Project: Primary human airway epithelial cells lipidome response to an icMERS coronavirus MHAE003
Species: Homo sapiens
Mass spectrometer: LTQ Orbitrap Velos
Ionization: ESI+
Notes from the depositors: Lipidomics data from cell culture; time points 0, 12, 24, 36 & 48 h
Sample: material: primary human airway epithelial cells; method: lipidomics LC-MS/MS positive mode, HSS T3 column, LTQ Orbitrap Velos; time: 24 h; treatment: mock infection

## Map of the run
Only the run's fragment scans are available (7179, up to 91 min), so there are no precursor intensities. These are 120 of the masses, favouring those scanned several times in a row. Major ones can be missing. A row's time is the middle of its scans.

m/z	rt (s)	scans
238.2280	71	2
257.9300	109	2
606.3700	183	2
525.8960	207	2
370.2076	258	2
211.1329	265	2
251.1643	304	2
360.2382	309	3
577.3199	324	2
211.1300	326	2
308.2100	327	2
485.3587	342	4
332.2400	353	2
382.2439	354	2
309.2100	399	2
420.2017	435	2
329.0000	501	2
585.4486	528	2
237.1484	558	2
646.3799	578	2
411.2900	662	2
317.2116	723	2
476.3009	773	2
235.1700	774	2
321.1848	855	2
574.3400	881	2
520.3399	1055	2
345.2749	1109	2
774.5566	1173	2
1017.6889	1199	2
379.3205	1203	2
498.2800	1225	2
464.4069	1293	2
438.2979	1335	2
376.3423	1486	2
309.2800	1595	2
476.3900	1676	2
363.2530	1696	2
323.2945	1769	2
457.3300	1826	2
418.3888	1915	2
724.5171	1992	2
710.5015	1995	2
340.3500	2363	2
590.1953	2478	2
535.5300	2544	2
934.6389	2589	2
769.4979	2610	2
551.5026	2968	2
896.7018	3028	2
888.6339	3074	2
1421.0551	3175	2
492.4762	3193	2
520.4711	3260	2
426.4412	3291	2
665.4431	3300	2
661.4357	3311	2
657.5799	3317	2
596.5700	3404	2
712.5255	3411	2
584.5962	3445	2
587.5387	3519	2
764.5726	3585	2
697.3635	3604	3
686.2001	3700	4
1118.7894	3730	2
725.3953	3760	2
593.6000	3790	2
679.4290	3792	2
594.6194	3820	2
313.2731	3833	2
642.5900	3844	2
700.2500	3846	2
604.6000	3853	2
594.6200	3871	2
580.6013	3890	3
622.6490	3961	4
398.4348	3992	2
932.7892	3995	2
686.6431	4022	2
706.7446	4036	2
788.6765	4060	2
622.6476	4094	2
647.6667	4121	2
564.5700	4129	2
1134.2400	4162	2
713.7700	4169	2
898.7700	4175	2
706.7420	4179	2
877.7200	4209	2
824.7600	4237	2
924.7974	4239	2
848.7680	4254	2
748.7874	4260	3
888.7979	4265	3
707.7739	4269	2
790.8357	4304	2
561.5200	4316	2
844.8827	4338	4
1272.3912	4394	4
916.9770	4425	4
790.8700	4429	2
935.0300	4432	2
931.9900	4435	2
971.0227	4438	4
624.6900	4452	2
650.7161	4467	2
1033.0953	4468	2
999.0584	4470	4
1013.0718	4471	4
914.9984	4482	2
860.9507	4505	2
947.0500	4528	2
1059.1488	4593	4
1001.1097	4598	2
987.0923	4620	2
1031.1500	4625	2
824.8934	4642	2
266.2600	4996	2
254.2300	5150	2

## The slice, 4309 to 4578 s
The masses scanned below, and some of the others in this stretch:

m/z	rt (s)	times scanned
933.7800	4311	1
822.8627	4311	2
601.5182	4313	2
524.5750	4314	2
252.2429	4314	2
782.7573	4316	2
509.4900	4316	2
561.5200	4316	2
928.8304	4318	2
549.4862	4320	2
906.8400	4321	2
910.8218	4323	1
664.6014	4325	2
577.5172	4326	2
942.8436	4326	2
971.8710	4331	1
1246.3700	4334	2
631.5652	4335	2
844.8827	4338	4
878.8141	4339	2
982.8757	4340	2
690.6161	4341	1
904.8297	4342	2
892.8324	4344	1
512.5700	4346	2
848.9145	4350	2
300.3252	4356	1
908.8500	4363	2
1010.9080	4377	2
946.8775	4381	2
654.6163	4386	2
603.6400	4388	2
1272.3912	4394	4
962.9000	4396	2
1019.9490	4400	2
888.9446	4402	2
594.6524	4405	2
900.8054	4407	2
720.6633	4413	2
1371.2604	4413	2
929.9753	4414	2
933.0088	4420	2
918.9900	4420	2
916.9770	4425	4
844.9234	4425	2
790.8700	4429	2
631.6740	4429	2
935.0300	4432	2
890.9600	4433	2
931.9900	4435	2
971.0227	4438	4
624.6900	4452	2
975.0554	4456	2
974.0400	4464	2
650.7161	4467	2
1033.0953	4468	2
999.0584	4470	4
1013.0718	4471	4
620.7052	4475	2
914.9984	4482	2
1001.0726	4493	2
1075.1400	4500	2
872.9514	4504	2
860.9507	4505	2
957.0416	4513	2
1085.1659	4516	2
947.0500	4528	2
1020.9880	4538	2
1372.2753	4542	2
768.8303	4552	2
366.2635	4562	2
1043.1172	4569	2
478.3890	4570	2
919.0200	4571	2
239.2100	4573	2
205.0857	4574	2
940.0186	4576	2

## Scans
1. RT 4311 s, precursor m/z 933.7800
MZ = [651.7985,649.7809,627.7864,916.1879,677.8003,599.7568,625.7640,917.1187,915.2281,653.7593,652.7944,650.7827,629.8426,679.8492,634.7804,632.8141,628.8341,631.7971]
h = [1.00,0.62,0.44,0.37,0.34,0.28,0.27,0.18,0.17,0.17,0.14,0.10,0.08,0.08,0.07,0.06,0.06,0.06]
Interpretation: Best ion formula, uncertain: C59H106NaO6+. This ion alone may not settle the call.

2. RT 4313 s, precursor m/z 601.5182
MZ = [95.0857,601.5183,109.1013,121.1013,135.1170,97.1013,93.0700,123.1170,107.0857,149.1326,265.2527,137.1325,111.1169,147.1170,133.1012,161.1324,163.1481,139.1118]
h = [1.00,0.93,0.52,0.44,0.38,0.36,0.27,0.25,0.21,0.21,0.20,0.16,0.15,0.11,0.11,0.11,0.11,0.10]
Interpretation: Fragment formulas: 135.1170 C10H15+, 121.1013 C9H13+, 109.1013 C8H13+, 95.0857 C7H11+. Likely formula C39H70O5 ([M+H-H2O]+, ion C39H69O4+).

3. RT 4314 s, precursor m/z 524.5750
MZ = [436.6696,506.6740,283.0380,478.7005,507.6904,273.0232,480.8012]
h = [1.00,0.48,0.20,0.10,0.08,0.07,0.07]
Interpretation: Best ion formula, uncertain: C35H74NO+.

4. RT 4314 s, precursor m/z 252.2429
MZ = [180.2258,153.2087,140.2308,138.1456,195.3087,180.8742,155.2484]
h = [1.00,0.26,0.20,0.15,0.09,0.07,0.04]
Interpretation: Ion formula C15H30N3+; adduct and structure open. This scan alone may not settle the call. Some main peaks are unassigned, so the spectrum may be mixed.

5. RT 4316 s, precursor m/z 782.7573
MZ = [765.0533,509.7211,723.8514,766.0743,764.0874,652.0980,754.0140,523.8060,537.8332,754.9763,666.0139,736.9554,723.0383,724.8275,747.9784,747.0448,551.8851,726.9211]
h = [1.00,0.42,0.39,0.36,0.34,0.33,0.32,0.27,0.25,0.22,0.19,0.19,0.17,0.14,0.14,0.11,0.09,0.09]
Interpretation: Best ion formula, uncertain: C49H100NO5+. This scan alone may not settle the call.

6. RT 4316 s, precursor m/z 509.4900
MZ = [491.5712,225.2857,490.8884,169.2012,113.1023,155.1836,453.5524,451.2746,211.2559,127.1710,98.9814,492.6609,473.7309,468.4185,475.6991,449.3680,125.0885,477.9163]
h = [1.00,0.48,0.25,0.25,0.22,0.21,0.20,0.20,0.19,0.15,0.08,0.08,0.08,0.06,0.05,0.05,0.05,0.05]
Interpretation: Best ion formula, uncertain: C33H65O3+. This scan alone may not settle the call.

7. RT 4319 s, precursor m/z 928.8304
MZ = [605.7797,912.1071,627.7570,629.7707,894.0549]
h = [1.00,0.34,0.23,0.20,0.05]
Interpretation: Best ion formula, uncertain: C59H110NO6+.

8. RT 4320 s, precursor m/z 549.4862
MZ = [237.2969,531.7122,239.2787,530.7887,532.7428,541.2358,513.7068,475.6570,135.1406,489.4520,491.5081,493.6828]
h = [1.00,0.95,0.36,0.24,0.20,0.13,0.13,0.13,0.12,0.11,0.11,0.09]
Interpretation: Ion formula C35H65O4+; adduct and structure open. This scan alone may not settle the call.

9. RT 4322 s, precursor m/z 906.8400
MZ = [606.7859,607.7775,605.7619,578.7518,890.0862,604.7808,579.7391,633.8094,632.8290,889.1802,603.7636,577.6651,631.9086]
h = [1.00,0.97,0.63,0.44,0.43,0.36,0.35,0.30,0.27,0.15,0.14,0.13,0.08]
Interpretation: Best ion formula, uncertain: C57H112NO6+. This scan alone may not settle the call.

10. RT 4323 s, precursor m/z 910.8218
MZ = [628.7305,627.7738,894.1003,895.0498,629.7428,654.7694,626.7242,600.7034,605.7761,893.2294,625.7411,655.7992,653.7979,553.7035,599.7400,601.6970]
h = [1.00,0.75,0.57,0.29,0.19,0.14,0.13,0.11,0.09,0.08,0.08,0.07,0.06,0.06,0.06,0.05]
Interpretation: Best ion formula, uncertain: C59H108NO5+. This scan alone may not settle the call.

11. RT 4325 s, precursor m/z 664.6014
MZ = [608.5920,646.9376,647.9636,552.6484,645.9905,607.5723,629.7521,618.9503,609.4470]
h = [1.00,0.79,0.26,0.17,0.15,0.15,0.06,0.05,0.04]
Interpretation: Likely inorganic or metal-containing ion.

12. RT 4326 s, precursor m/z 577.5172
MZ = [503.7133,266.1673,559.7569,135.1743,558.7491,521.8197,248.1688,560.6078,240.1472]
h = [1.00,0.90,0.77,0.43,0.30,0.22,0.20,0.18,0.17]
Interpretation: Ion formula C37H69O4+; adduct and structure open. This scan alone may not settle the call.

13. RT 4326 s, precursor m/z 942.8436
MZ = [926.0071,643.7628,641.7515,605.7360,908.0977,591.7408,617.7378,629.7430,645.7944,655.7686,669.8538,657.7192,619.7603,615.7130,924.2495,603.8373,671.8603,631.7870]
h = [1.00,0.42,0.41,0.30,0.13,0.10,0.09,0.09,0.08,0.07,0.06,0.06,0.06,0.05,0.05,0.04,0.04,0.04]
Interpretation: Best ion formula, uncertain: C60H112NO6+.

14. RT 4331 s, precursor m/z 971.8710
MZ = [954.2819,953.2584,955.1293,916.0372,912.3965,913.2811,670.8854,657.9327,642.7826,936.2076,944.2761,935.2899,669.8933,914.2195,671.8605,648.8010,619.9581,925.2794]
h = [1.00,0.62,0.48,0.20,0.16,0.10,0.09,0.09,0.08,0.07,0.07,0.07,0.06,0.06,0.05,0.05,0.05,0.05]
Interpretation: Best ion formula, uncertain: C61H115N2O6+. This ion alone may not settle the call. Some main peaks are unassigned, so the spectrum may be mixed.

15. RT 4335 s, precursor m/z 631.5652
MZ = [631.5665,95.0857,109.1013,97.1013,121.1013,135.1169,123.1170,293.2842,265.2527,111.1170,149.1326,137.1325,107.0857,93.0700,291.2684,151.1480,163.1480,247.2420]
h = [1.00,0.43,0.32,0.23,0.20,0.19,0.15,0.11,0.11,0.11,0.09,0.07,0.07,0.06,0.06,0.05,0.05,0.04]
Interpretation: Ion formula C41H75O4+; adduct and structure open. Likely class: Glycerolipids.

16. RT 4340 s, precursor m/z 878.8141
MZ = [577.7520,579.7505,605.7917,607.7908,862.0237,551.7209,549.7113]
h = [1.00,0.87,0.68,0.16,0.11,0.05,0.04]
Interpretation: Best ion formula, uncertain: C55H108NO6+.

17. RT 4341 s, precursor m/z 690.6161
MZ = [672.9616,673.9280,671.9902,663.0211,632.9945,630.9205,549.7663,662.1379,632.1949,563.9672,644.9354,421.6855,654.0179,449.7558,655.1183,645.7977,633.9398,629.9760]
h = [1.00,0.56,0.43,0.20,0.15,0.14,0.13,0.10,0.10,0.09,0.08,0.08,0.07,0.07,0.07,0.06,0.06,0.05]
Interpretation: Best ion formula, uncertain: C47H80NO2+. This scan alone may not settle the call.

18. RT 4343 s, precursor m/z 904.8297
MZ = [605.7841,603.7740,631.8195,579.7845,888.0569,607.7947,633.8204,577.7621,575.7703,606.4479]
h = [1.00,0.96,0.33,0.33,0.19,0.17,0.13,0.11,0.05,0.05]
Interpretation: Best ion formula, uncertain: C57H110NO6+. This scan alone may not settle the call.

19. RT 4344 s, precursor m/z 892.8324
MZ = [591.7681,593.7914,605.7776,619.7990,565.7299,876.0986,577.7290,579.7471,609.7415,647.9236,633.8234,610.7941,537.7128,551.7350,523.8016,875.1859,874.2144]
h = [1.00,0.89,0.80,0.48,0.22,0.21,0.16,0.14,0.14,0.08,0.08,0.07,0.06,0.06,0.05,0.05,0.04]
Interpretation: Best ion formula, uncertain: C56H110NO6+.

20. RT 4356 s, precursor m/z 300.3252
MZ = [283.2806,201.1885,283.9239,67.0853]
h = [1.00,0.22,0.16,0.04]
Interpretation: Best ion formula, uncertain: C19H42NO+. Some main peaks are unassigned, so the spectrum may be mixed.

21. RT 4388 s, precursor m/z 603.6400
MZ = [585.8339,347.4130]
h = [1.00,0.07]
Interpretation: Ion formula C42H83O+; adduct and structure open. This scan alone may not settle the call. Some main peaks are unassigned, so the spectrum may be mixed.

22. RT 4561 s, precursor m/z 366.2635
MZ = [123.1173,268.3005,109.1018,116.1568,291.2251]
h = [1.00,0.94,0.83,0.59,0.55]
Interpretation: Fragment formulas: 123.1173 C9H15+, 109.1018 C8H13+. Best ion formula, uncertain: C21H36NO4+.

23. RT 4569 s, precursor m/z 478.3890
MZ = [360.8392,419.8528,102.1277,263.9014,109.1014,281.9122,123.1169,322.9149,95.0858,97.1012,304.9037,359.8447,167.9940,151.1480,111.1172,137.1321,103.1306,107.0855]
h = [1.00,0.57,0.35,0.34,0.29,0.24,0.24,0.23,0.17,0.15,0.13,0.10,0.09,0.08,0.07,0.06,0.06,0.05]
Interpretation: Small ions: 123.1169 C9H15+, 109.1014 C8H13+, 102.1277 C6H16N+, 97.1012 C7H13+, 95.0858 C7H11+.

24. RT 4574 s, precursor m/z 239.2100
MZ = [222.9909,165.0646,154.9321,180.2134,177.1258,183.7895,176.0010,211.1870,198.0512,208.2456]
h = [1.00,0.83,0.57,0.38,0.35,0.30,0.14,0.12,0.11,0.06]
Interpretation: Ion formula C14H27N2O+; adduct and structure open. This scan alone may not settle the call. Some main peaks are unassigned, so the spectrum may be mixed.

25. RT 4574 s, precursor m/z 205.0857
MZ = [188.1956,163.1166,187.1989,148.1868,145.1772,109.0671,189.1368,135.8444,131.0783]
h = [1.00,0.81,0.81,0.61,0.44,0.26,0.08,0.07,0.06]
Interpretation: Best ion formula, uncertain: C12H13O3+. This scan alone may not settle the call. Some main peaks are unassigned, so the spectrum may be mixed.

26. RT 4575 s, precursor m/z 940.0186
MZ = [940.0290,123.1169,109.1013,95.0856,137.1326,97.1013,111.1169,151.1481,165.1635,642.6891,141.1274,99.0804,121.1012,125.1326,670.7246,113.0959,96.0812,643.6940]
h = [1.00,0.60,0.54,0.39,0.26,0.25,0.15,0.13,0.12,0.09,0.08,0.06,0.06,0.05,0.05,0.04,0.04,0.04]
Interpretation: Small ions: 137.1326 C10H17+, 123.1169 C9H15+, 109.1013 C8H13+, 97.1013 C7H13+, 95.0856 C7H11+.

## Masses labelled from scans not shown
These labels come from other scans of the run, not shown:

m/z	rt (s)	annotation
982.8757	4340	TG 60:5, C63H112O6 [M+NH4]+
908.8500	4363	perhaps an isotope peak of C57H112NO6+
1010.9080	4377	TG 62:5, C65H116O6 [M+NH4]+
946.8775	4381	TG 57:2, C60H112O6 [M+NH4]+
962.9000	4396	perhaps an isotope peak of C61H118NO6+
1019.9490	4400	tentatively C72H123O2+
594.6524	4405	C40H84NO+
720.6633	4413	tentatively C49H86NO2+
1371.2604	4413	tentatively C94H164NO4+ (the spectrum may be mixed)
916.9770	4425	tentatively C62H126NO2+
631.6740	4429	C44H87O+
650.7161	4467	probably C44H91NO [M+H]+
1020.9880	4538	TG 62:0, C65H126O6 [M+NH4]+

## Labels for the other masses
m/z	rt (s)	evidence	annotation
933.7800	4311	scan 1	tentatively C59H106NaO6+
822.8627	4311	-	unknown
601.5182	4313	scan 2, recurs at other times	probably C39H70O5 [M+H-H2O]+ (perhaps background, or a peak's tail)
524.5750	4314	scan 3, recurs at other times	tentatively C35H74NO+ (perhaps background, or a peak's tail)
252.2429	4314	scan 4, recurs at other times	probably C15H30N3+ (the spectrum may be mixed) (perhaps background, or a peak's tail)
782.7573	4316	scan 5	tentatively C49H100NO5+
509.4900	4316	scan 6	tentatively C33H65O3+
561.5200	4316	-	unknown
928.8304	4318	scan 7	tentatively C59H110NO6+
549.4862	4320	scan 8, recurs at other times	probably C35H65O4+ (perhaps background, or a peak's tail)
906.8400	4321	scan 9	tentatively C57H112NO6+
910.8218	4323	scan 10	tentatively C59H108NO5+
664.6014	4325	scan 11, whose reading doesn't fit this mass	unknown
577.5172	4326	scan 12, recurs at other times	probably C37H69O4+ (perhaps background, or a peak's tail)
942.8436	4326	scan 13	tentatively C60H112NO6+
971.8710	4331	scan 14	tentatively C61H115N2O6+ (the spectrum may be mixed)
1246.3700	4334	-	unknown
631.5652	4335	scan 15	C41H75O4+
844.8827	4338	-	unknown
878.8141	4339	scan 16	tentatively C55H108NO6+
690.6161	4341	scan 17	tentatively C47H80NO2+
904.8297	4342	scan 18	tentatively C57H110NO6+
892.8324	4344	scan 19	tentatively C56H110NO6+
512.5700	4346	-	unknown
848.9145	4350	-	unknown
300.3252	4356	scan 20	tentatively C19H42NO+ (the spectrum may be mixed)
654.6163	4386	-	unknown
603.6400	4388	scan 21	probably C42H83O+ (the spectrum may be mixed)
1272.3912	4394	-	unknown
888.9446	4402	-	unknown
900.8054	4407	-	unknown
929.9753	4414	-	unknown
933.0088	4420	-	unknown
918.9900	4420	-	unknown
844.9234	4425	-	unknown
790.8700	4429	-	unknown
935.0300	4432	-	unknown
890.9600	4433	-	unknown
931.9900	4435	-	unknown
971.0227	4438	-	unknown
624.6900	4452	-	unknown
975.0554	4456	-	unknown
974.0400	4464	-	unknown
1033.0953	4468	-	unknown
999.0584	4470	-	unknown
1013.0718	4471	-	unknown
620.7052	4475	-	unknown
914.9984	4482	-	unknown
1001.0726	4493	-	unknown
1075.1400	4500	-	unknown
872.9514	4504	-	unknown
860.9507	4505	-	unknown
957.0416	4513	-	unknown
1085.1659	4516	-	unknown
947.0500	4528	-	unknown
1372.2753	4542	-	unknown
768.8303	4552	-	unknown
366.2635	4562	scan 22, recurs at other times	tentatively C21H36NO4+ (perhaps background, or a peak's tail)
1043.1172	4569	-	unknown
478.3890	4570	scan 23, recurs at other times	unknown (perhaps background, or a peak's tail)
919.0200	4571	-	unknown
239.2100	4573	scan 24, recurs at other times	probably C14H27N2O+ (the spectrum may be mixed) (perhaps background, or a peak's tail)
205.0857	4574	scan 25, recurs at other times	tentatively C12H13O3+ (the spectrum may be mixed) (perhaps background, or a peak's tail)
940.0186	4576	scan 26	unknown